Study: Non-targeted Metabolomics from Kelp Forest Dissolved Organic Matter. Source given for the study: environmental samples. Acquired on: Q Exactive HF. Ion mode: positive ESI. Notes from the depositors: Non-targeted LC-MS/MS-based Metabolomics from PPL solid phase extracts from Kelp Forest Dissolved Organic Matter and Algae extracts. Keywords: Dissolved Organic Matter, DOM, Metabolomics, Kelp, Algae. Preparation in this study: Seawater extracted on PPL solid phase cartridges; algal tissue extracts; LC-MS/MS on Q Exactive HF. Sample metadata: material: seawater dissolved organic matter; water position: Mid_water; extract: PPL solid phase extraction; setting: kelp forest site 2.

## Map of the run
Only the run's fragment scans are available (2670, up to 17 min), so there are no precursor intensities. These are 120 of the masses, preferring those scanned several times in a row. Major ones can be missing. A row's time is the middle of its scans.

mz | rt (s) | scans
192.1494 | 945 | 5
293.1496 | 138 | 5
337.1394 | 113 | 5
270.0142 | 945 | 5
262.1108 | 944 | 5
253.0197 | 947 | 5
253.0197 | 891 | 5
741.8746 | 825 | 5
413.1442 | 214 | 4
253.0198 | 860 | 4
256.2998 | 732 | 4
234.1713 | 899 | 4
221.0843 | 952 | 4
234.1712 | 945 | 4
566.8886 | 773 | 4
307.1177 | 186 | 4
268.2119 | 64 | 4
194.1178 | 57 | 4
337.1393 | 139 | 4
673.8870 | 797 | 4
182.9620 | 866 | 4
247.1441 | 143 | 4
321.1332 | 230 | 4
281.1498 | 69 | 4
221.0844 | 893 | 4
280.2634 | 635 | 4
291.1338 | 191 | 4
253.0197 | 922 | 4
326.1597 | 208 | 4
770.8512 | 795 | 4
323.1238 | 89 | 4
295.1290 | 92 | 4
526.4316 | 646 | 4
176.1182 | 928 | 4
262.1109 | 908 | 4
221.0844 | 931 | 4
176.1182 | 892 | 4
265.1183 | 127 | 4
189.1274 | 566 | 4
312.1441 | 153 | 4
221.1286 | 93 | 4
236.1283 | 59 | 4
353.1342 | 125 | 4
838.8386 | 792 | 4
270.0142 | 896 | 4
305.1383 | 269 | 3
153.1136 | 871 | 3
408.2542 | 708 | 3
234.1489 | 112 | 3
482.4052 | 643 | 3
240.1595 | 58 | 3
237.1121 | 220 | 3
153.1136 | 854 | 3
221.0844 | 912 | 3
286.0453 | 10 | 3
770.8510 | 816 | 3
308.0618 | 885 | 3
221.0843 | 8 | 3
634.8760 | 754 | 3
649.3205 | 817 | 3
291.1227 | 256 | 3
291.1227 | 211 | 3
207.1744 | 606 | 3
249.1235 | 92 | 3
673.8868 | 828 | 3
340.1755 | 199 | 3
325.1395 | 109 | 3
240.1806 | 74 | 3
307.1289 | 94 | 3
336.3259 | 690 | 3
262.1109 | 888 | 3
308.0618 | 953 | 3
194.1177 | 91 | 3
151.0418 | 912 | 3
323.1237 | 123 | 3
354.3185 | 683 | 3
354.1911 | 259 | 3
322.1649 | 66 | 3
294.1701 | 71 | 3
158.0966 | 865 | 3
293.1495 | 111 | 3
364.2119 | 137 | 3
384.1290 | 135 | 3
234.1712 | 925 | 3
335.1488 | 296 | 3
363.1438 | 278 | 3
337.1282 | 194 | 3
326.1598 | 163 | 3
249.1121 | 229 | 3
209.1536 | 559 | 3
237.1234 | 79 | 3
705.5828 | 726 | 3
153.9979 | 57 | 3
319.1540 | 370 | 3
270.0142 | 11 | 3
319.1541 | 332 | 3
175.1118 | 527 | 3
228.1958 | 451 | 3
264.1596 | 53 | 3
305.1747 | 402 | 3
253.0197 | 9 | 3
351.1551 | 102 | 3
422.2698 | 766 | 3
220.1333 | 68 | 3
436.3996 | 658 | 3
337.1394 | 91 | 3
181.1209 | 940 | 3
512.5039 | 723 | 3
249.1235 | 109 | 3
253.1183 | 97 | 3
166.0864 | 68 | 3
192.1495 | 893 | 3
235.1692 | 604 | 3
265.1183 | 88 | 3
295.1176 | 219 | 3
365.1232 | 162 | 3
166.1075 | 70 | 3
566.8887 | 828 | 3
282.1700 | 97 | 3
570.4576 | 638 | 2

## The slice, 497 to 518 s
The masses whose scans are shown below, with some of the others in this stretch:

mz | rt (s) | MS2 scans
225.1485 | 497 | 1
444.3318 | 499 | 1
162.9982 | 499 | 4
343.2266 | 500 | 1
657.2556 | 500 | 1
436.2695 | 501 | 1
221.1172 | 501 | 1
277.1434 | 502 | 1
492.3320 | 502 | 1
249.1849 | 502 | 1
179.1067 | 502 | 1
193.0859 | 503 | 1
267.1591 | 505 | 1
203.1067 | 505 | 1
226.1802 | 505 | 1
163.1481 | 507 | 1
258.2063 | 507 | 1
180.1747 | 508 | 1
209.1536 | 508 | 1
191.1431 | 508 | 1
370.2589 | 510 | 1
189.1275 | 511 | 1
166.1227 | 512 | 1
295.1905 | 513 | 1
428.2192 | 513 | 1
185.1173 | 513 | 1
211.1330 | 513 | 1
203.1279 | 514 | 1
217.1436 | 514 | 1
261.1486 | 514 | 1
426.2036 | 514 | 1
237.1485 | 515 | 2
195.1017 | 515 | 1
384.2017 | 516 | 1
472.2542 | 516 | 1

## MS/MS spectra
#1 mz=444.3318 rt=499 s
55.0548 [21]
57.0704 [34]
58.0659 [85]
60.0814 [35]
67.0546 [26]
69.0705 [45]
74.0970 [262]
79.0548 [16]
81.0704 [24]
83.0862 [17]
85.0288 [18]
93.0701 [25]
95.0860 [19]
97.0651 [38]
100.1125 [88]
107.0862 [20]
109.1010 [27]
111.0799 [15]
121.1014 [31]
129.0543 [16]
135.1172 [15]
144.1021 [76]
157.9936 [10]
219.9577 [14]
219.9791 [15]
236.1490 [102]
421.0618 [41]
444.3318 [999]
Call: lyso-DGTS or lyso-DGTA betaine lipid; LDGTS 14:1; C24H45NO6; [M+H]+.
Annotated peaks:
- 55.0548: C4H7+
- 57.0704: C4H9+
- 58.0659: C3H8N+
- 67.0546: C5H7+
- 69.0705: C5H9+
- 74.0970: C4H12N+
- 79.0548: C6H7+
- 81.0704: C6H9+
- 83.0862: C6H11+
- 85.0288: C4H5O2+
- 93.0701: C7H9+
- 95.0860: C7H11+
- 97.0651: C6H9O+
- 100.1125: C6H14N+
- 107.0862: C8H11+
- 109.1010: C8H13+
- 111.0799: C7H11O+
- 121.1014: C9H13+
- 129.0543: C6H9O3+
- 135.1172: C10H15+
- 144.1021: C7H14NO2+
- 236.1490: C10H22NO5+
- 444.3318: precursor

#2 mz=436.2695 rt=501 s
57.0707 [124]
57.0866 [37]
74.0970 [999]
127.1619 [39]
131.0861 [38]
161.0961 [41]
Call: Tentative composition C24H38NO6+. This scan alone may not settle the call. Confidence 0.85.
Annotated peaks:
- 57.0707: C4H9+
- 74.0970: C4H12N+
- 161.0961: C11H13O+

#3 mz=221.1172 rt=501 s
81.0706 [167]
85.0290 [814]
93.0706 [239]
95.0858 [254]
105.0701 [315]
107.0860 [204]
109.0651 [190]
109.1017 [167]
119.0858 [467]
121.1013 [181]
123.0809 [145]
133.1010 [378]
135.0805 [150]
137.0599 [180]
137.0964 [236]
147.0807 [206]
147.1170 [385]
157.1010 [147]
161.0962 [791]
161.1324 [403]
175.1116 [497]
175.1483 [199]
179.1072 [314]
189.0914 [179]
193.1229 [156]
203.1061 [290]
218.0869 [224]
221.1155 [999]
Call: Precursor loses C2H2O to 179.1072, CH2O2 to 175.1116, C2H4O2 to 161.0962, C2H2O3 to 147.1170. Fragments with one fitting formula: 161.0962 C11H13O+, 147.1170 C11H15+, 137.0964 C9H13O+, 135.0805 C9H11O+, 123.0809 C8H11O+, 121.1013 C9H13+, 119.0858 C9H11+, 109.1017 C8H13+, 109.0651 C7H9O+, 107.0860 C8H11+, 105.0701 C8H9+, 95.0858 C7H11+, 93.0706 C7H9+, 85.0290 C4H5O2+, 81.0706 C6H9+.

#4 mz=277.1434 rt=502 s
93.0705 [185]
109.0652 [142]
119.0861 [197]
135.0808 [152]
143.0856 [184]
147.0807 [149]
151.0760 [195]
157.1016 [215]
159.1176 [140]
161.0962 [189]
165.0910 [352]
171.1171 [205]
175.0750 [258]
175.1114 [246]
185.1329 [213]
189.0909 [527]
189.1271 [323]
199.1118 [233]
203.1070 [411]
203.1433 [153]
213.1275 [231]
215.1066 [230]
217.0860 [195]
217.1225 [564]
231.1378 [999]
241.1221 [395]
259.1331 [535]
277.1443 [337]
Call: Ion C16H21O4+, likely [M+H]+ of C16H20O4; structure open. Confidence 0.81.
Ranked candidates:
- CC1=C(C)C(=O)C(CCC2(C)CCC(=O)O2)=C(C)C1=O as [M+H]+ 21%
- CC(=CCC1=C(C)C(=O)C(C)=C(C)C1=O)CCC(=O)O as [M+H]+ 16%
- Tocopheronic acid, CC1=C(C)C(=O)C(CCC(C)(O)CCC(=O)O)=C(C)C1=O as [M+H-H2O]+ 7%
- not listed 56%
Annotated peaks:
- 93.0705: C7H9+
- 109.0652: C7H9O+
- 119.0861: C9H11+
- 135.0808: C9H11O+
- 143.0856: C11H11+
- 147.0807: C10H11O+
- 151.0760: C9H11O2+
- 157.1016: C12H13+
- 159.1176: C12H15+
- 161.0962: C11H13O+
- 165.0910: C10H13O2+
- 171.1171: C13H15+
- 175.0750: C11H11O2+
- 175.1114: C12H15O+
- 185.1329: C14H17+ (loss of C2H4O4)
- 189.0909: C12H13O2+ (loss of C4H8O2)
- 189.1271: C13H17O+ (loss of C3H4O3)
- 199.1118: C14H15O+ (loss of C2H6O3)
- 203.1070: C13H15O2+ (loss of C3H6O2)
- 203.1433: C14H19O+ (loss of C2H2O3)
- 213.1275: C15H17O+ (loss of CH2O2 + H2O)
- 215.1066: C14H15O2+ (loss of C2H6O2)
- 217.0860: C13H13O3+ (loss of C3H8O)
- 217.1225: C14H17O2+ (loss of C2H4O2)
- 231.1378: C15H19O2+ (loss of CH2O2)
- 241.1221: C16H17O2+ (loss of 2 H2O)
- 259.1331: C16H19O3+ (loss of H2O)
- 277.1443: precursor

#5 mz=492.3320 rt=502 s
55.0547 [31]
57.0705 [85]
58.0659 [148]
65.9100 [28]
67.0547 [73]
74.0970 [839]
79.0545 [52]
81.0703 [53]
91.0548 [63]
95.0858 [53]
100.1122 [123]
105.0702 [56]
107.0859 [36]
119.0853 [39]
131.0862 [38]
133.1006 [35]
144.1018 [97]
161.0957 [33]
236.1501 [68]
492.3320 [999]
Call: A weak lead: LDGTS 18:5, C28H45NO6, [M+H]+. Confidence 0.55.
Annotated peaks:
- 57.0705: C4H9+
- 58.0659: C3H8N+
- 67.0547: C5H7+
- 74.0970: C4H12N+
- 79.0545: C6H7+
- 81.0703: C6H9+
- 91.0548: C7H7+
- 95.0858: C7H11+
- 100.1122: C6H14N+
- 105.0702: C8H9+
- 107.0859: C8H11+
- 119.0853: C9H11+
- 131.0862: C10H11+
- 133.1006: C10H13+
- 144.1018: C7H14NO2+
- 236.1501: C10H22NO5+
- 492.3320: precursor

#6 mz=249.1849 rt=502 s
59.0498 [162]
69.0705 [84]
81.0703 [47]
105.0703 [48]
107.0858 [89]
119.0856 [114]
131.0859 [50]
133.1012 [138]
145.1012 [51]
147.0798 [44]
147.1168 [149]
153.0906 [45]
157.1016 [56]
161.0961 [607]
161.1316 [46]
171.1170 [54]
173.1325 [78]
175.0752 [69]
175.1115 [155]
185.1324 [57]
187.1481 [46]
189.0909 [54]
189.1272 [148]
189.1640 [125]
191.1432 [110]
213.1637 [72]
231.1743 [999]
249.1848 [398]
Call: Ion C16H25O2+, likely [M+H]+ of C16H24O2; structure open. Confidence 0.82.
Annotated peaks:
- 59.0498: C3H7O+
- 69.0705: C5H9+
- 81.0703: C6H9+
- 105.0703: C8H9+
- 107.0858: C8H11+
- 119.0856: C9H11+
- 131.0859: C10H11+
- 133.1012: C10H13+
- 145.1012: C11H13+
- 147.1168: C11H15+
- 153.0906: C9H13O2+ (loss of C7H12)
- 161.0961: C11H13O+ (loss of C5H12O)
- 171.1170: C13H15+
- 173.1325: C13H17+ (loss of C3H8O2)
- 175.1115: C12H15O+ (loss of C4H10O)
- 185.1324: C14H17+
- 187.1481: C14H19+ (loss of C2H6O2)
- 189.1272: C13H17O+ (loss of C3H8O)
- 189.1640: C14H21+ (loss of C2H4O2)
- 191.1432: C13H19O+ (loss of C3H6O)
- 213.1637: C16H21+ (loss of 2 H2O)
- 231.1743: C16H23O+ (loss of H2O)
- 249.1848: precursor

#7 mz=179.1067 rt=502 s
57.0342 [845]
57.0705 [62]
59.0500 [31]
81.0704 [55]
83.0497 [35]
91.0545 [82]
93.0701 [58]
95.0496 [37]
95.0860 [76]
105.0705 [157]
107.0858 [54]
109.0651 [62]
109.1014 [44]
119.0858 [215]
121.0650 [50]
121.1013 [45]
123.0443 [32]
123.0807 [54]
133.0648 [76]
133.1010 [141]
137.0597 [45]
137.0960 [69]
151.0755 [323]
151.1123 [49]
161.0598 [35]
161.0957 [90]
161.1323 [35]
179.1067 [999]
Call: Ion C11H15O2+, likely [M+H]+ of C11H14O2; structure open. This scan alone may not settle the call. Confidence 0.79.
Ranked candidates for C11H14O2 [M+H]+:
- 1-phenylethyl propionate, CCC(=O)OC(C)c1ccccc1 14%
- 2-bicyclo[2.2.1]hepta-2,5-dienylmethyl propanoate, CCC(=O)OCC1=CC2C=CC1C2 4%
- not listed 82%
Annotated peaks:
- 57.0342: C3H5O+
- 57.0705: C4H9+
- 81.0704: C6H9+ (loss of C5H6O2)
- 83.0497: C5H7O+ (loss of C6H8O)
- 91.0545: C7H7+ (loss of C4H8O2)
- 93.0701: C7H9+ (loss of C4H6O2)
- 95.0496: C6H7O+ (loss of C5H8O)
- 95.0860: C7H11+ (loss of C4H4O2)
- 105.0705: C8H9+ (loss of C3H6O2)
- 107.0858: C8H11+ (loss of C3H4O2)
- 109.0651: C7H9O+ (loss of C4H6O)
- 109.1014: C8H13+ (loss of C3H2O2)
- 119.0858: C9H11+ (loss of C2H4O2)
- 121.0650: C8H9O+ (loss of C3H6O)
- 121.1013: C9H13+ (loss of C2H2O2)
- 123.0807: C8H11O+ (loss of C3H4O)
- 133.0648: C9H9O+ (loss of C2H6O)
- 133.1010: C10H13+ (loss of CH2O2)
- 137.0597: C8H9O2+ (loss of C3H6)
- 137.0960: C9H13O+ (loss of C2H2O)
- 151.0755: C9H11O2+ (loss of C2H4)
- 151.1123: C10H15O+ (loss of CO)
- 161.0957: C11H13O+ (loss of H2O)
- 179.1067: precursor

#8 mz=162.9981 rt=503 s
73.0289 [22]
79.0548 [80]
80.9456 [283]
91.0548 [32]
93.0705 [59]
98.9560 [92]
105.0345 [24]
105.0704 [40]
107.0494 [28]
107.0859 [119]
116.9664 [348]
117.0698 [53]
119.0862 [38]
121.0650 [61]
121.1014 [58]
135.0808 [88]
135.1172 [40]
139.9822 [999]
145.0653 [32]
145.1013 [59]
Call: Likely inorganic or metal-containing ion. This scan alone may not settle the call. Confidence 0.78.

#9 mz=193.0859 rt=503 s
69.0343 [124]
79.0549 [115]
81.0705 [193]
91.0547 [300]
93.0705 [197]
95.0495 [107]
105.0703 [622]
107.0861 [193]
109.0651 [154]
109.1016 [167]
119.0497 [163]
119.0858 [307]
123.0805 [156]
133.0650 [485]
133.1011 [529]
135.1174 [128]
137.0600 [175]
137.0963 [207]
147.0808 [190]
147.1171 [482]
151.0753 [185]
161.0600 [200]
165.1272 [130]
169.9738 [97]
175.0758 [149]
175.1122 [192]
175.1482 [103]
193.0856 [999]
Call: Composition C11H13O3+; not identified further. Confidence 0.99.
Annotated peaks:
- 69.0343: C4H5O+
- 79.0549: C6H7+
- 81.0705: C6H9+
- 91.0547: C7H7+
- 93.0705: C7H9+
- 95.0495: C6H7O+ (loss of C5H6O2)
- 105.0703: C8H9+ (loss of C3H4O3)
- 107.0861: C8H11+ (loss of C3H2O3)
- 109.0651: C7H9O+ (loss of C4H4O2)
- 109.1016: C8H13+ (loss of C3O3)
- 119.0497: C8H7O+ (loss of C3H6O2)
- 119.0858: C9H11+ (loss of C2H2O3)
- 123.0805: C8H11O+ (loss of C3H2O2)
- 133.0650: C9H9O+ (loss of C2H4O2)
- 137.0600: C8H9O2+ (loss of C3H4O)
- 137.0963: C9H13O+ (loss of C2O2)
- 147.0808: C10H11O+ (loss of CH2O2)
- 151.0753: C9H11O2+ (loss of C2H2O)
- 161.0600: C10H9O2+ (loss of CH4O)
- 175.0758: C11H11O2+ (loss of H2O)
- 193.0856: precursor

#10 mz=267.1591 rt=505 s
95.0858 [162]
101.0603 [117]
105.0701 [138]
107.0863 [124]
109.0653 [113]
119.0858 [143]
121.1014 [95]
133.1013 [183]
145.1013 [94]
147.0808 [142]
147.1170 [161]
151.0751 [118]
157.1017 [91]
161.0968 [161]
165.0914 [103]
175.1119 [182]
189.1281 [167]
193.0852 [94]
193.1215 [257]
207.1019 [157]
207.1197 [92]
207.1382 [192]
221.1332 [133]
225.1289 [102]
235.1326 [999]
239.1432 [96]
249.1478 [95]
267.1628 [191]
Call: Composition C15H23O4+; not identified further. Confidence 1.00.
Annotated peaks:
- 95.0858: C7H11+
- 101.0603: C5H9O2+
- 105.0701: C8H9+
- 107.0863: C8H11+
- 109.0653: C7H9O+
- 119.0858: C9H11+
- 121.1014: C9H13+
- 133.1013: C10H13+
- 145.1013: C11H13+
- 147.0808: C10H11O+
- 147.1170: C11H15+
- 151.0751: C9H11O2+
- 157.1017: C12H13+
- 161.0968: C11H13O+
- 165.0914: C10H13O2+
- 175.1119: C12H15O+ (loss of C3H8O3)
- 189.1281: C13H17O+ (loss of C2H6O3)
- 207.1019: C12H15O3+ (loss of C3H8O)
- 207.1382: C13H19O2+ (loss of C2H4O2)
- 235.1326: C14H19O3+ (loss of CH4O)
- 267.1628: precursor

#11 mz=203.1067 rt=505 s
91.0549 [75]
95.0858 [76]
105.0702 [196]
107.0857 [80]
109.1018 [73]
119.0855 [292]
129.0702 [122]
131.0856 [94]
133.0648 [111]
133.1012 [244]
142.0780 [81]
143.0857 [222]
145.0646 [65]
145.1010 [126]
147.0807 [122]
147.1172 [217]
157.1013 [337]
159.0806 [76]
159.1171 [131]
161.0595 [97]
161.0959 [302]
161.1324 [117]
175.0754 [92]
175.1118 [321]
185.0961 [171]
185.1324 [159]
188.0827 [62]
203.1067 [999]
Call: Composition C13H15O2+; not identified further. Confidence 1.00.
Annotated peaks:
- 91.0549: C7H7+
- 95.0858: C7H11+
- 105.0702: C8H9+ (loss of C5H6O2)
- 107.0857: C8H11+ (loss of C5H4O2)
- 119.0855: C9H11+ (loss of C4H4O2)
- 129.0702: C10H9+ (loss of C3H6O2)
- 131.0856: C10H11+ (loss of C3H4O2)
- 133.0648: C9H9O+ (loss of C4H6O)
- 133.1012: C10H13+ (loss of C3H2O2)
- 142.0780: C11H10+•
- 143.0857: C11H11+ (loss of C2H4O2)
- 145.0646: C10H9O+ (loss of C3H6O)
- 145.1010: C11H13+ (loss of C2H2O2)
- 147.0807: C10H11O+ (loss of C3H4O)
- 147.1172: C11H15+ (loss of C2O2)
- 157.1013: C12H13+ (loss of CH2O2)
- 159.0806: C11H11O+ (loss of C2H4O)
- 159.1171: C12H15+ (loss of CO2)
- 161.0595: C10H9O2+ (loss of C3H6)
- 161.0959: C11H13O+ (loss of C2H2O)
- 175.0754: C11H11O2+ (loss of C2H4)
- 175.1118: C12H15O+ (loss of CO)
- 185.0961: C13H13O+ (loss of H2O)
- 203.1067: precursor

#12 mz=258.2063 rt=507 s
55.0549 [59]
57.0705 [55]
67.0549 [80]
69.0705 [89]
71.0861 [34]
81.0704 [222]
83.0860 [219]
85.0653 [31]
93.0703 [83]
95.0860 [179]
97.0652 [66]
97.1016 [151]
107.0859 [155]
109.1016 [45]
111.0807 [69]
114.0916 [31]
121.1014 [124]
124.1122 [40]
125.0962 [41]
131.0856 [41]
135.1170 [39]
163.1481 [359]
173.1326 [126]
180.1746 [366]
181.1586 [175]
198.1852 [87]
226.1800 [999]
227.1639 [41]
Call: Ion C14H28NO3+, likely [M+H]+ of C14H27NO3; structure open. Confidence 0.99.
Ranked candidates for C14H27NO3 [M+H]+:
- COC(=O)CCCCCCCCCCCC(N)=O (in silico) 9%
- 14-amino-14-oxotetradecanoic acid, NC(=O)CCCCCCCCCCCCC(=O)O (in silico) 3%
- not listed 88%
Annotated peaks:
- 55.0549: C4H7+
- 57.0705: C4H9+
- 67.0549: C5H7+
- 69.0705: C5H9+
- 81.0704: C6H9+
- 83.0860: C6H11+
- 93.0703: C7H9+
- 95.0860: C7H11+
- 97.0652: C6H9O+
- 97.1016: C7H13+
- 107.0859: C8H11+
- 109.1016: C8H13+
- 111.0807: C7H11O+
- 121.1014: C9H13+
- 124.1122: C8H14N+
- 125.0962: C8H13O+
- 131.0856: C10H11+
- 163.1481: C12H19+
- 173.1326: C13H17+
- 180.1746: C12H22N+ (loss of C2H6O3)
- 181.1586: C12H21O+ (loss of C2H7NO2)
- 198.1852: C12H24NO+ (loss of C2H4O2)
- 226.1800: C13H24NO2+ (loss of CH4O)
- 227.1639: C13H23O3+ (loss of CH5N)

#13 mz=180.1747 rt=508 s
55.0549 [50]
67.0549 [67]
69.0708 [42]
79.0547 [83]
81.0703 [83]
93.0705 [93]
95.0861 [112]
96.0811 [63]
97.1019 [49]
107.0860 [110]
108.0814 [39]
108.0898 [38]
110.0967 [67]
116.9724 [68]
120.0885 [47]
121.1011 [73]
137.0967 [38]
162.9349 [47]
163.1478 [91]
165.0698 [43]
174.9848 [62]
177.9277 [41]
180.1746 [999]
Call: Composition C12H22N+; not identified further. May be an in-source fragment. Confidence 1.00.
Annotated peaks:
- 55.0549: C4H7+
- 67.0549: C5H7+
- 69.0708: C5H9+
- 79.0547: C6H7+
- 81.0703: C6H9+ (loss of C6H13N)
- 93.0705: C7H9+ (loss of C5H13N)
- 95.0861: C7H11+ (loss of C5H11N)
- 96.0811: C6H10N+ (loss of C6H12)
- 97.1019: C7H13+ (loss of C5H9N)
- 107.0860: C8H11+ (loss of C4H11N)
- 108.0814: C7H10N+ (loss of C5H12)
- 110.0967: C7H12N+ (loss of C5H10)
- 121.1011: C9H13+ (loss of C3H9N)
- 163.1478: C12H19+ (loss of NH3)
- 180.1746: precursor

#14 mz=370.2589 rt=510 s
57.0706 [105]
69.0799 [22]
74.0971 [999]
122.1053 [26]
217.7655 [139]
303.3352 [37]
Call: Composition C20H36NO5+; not identified further. Confidence 0.95.
Annotated peaks:
- 57.0706: C4H9+
- 74.0971: C4H12N+

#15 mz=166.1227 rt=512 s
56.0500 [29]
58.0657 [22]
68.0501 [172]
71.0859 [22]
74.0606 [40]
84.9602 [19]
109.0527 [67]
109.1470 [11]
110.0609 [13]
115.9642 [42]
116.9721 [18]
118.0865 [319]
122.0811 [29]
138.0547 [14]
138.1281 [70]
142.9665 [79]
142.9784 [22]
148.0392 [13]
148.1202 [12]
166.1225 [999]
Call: Tentative composition C10H16NO+.

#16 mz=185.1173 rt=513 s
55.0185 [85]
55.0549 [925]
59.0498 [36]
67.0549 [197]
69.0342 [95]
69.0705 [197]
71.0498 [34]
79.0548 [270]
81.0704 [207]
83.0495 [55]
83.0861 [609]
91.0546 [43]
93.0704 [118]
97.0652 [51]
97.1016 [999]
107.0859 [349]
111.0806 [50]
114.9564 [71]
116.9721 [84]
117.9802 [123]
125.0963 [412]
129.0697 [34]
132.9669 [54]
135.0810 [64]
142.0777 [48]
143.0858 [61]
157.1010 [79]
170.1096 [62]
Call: Composition C10H17O3+; not identified further. Confidence 1.00.
Ranked candidates for C10H18O4 [M+H-H2O]+:
- COC(=O)CCCCCCCC(=O)O 22%
- Sebacic acid, O=C(O)CCCCCCCCC(=O)O 4%
- not listed 74%
Annotated peaks:
- 55.0185: C3H3O+
- 55.0549: C4H7+
- 67.0549: C5H7+
- 69.0342: C4H5O+
- 69.0705: C5H9+
- 79.0548: C6H7+
- 81.0704: C6H9+
- 83.0495: C5H7O+
- 83.0861: C6H11+
- 91.0546: C7H7+
- 93.0704: C7H9+ (loss of C3H8O3)
- 97.0652: C6H9O+ (loss of C4H8O2)
- 97.1016: C7H13+ (loss of C3H4O3)
- 107.0859: C8H11+ (loss of C2H6O3)
- 111.0806: C7H11O+ (loss of C3H6O2)
- 125.0963: C8H13O+ (loss of C2H4O2)
- 135.0810: C9H11O+

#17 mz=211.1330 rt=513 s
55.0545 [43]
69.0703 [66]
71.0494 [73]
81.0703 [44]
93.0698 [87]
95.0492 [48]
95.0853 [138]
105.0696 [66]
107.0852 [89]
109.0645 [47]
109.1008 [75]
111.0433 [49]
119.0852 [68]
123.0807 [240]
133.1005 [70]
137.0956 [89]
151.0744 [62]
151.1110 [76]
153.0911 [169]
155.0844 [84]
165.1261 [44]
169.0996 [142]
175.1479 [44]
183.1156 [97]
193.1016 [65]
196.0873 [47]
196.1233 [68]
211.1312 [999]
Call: Fragments with one fitting formula: 123.0807 C8H11O+, 95.0492 C6H7O+, 93.0698 C7H9+, 81.0703 C6H9+, 71.0494 C4H7O+, 69.0703 C5H9+, 55.0545 C4H7+.

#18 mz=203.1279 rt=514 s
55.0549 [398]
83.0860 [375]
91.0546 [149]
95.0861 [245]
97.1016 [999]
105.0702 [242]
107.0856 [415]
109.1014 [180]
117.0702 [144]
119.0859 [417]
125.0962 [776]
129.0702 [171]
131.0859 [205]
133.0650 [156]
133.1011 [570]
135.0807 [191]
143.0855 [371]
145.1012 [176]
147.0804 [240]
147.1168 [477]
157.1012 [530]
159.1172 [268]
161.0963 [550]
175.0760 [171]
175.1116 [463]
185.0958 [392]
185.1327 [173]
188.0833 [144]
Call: Ion C10H19O4+, likely [M+H]+ of C10H18O4; structure open. Confidence 0.95.
Ranked candidates for C10H18O4 [M+H]+:
- COC(=O)CCCCCCCC(=O)O 15%
- Sebacic acid, O=C(O)CCCCCCCCC(=O)O 15%
- not listed 70%
Annotated peaks:
- 55.0549: C4H7+
- 83.0860: C6H11+
- 91.0546: C7H7+
- 95.0861: C7H11+
- 97.1016: C7H13+
- 105.0702: C8H9+
- 107.0856: C8H11+
- 109.1014: C8H13+ (loss of C2H6O4)
- 117.0702: C9H9+
- 119.0859: C9H11+
- 125.0962: C8H13O+ (loss of C2H6O3)
- 131.0859: C10H11+
- 133.0650: C9H9O+
- 135.0807: C9H11O+

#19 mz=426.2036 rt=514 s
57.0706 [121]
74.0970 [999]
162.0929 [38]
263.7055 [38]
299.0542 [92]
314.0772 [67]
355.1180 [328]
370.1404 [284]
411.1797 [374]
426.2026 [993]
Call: Formula candidates: C23H28N3O5+, score 0.12. Fragments with one fitting formula: 74.0970 C4H12N+.

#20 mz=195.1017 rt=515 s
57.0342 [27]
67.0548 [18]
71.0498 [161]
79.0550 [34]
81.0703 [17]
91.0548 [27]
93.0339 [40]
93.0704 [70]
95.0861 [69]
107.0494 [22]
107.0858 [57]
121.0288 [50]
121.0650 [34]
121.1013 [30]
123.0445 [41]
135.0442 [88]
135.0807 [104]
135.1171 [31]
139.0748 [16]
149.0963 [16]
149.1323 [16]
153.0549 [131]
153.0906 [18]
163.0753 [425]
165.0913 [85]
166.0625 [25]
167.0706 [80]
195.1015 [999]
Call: Composition C11H15O3+; not identified further. Confidence 1.00.
Annotated peaks:
- 57.0342: C3H5O+
- 67.0548: C5H7+
- 71.0498: C4H7O+
- 79.0550: C6H7+
- 81.0703: C6H9+
- 91.0548: C7H7+
- 93.0339: C6H5O+
- 93.0704: C7H9+
- 95.0861: C7H11+
- 107.0494: C7H7O+ (loss of C4H8O2)
- 107.0858: C8H11+ (loss of C3H4O3)
- 121.0288: C7H5O2+ (loss of C4H10O)
- 121.0650: C8H9O+ (loss of C3H6O2)
- 121.1013: C9H13+ (loss of C2H2O3)
- 123.0445: C7H7O2+ (loss of C4H8O)
- 135.0442: C8H7O2+ (loss of C3H8O)
- 135.0807: C9H11O+ (loss of C2H4O2)
- 153.0549: C8H9O3+ (loss of C3H6)
- 153.0906: C9H13O2+ (loss of C2H2O)
- 163.0753: C10H11O2+ (loss of CH4O)
- 165.0913: C10H13O2+ (loss of CH2O)
- 167.0706: C9H11O3+ (loss of C2H4)
- 195.1015: precursor

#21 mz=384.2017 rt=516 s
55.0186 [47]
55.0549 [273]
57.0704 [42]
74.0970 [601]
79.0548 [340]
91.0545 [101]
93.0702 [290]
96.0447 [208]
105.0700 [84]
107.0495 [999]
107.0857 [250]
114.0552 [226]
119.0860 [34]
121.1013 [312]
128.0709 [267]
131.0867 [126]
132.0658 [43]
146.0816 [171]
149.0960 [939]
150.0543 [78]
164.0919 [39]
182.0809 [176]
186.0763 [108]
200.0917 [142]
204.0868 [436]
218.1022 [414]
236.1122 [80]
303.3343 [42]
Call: Composition C19H30NO7+; not identified further. Confidence 0.97.
Annotated peaks:
- 55.0186: C3H3O+
- 55.0549: C4H7+
- 57.0704: C4H9+
- 74.0970: C4H12N+
- 79.0548: C6H7+
- 91.0545: C7H7+
- 93.0702: C7H9+
- 96.0447: C5H6NO+
- 105.0700: C8H9+
- 107.0495: C7H7O+
- 107.0857: C8H11+
- 114.0552: C5H8NO2+
- 121.1013: C9H13+
- 128.0709: C6H10NO2+
- 131.0867: C10H11+
- 132.0658: C5H10NO3+
- 146.0816: C6H12NO3+
- 149.0960: C10H13O+
- 182.0809: C9H12NO3+
- 186.0763: C8H12NO4+
- 200.0917: C9H14NO4+
- 204.0868: C8H14NO5+
- 218.1022: C9H16NO5+

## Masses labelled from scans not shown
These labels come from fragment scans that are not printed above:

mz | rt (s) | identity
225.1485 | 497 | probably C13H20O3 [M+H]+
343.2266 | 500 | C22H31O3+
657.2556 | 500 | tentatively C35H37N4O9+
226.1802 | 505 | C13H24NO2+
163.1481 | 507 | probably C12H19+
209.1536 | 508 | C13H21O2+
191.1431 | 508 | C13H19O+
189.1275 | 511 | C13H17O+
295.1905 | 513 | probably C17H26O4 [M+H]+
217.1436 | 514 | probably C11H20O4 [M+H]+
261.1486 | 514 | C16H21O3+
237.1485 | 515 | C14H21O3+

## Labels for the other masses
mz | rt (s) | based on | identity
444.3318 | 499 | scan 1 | LDGTS 14:1, C24H45NO6 [M+H]+
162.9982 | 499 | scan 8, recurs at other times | probably an inorganic or metal-containing ion (perhaps background, or a peak's tail)
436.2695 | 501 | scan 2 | tentatively C24H38NO6+
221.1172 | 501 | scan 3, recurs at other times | no label (perhaps background, or a peak's tail)
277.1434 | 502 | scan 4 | probably C16H20O4 [M+H]+
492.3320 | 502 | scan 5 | tentatively LDGTS 18:5, C28H45NO6 [M+H]+
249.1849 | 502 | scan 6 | probably C16H24O2 [M+H]+
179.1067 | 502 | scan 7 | probably C11H14O2 [M+H]+
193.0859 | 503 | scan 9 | C11H13O3+
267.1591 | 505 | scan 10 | C15H23O4+
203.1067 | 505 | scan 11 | C13H15O2+
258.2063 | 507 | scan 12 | probably C14H27NO3 [M+H]+
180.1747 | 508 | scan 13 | C12H22N+
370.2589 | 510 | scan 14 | C20H36NO5+
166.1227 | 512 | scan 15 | tentatively C10H16NO+
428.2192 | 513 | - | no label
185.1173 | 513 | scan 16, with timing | probably [M+H-H2O]+ of the molecule that gives 203.1279 (C10H18O4)
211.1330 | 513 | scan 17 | no label
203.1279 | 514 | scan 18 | probably C10H18O4 [M+H]+
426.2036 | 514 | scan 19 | no label
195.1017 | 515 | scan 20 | C11H15O3+
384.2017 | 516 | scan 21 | C19H30NO7+
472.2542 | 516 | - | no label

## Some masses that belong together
- At 514 s, 2 masses probably come from one molecule, C10H18O4: 203.1279 [M+H]+ and 185.1173 [M+H-H2O]+.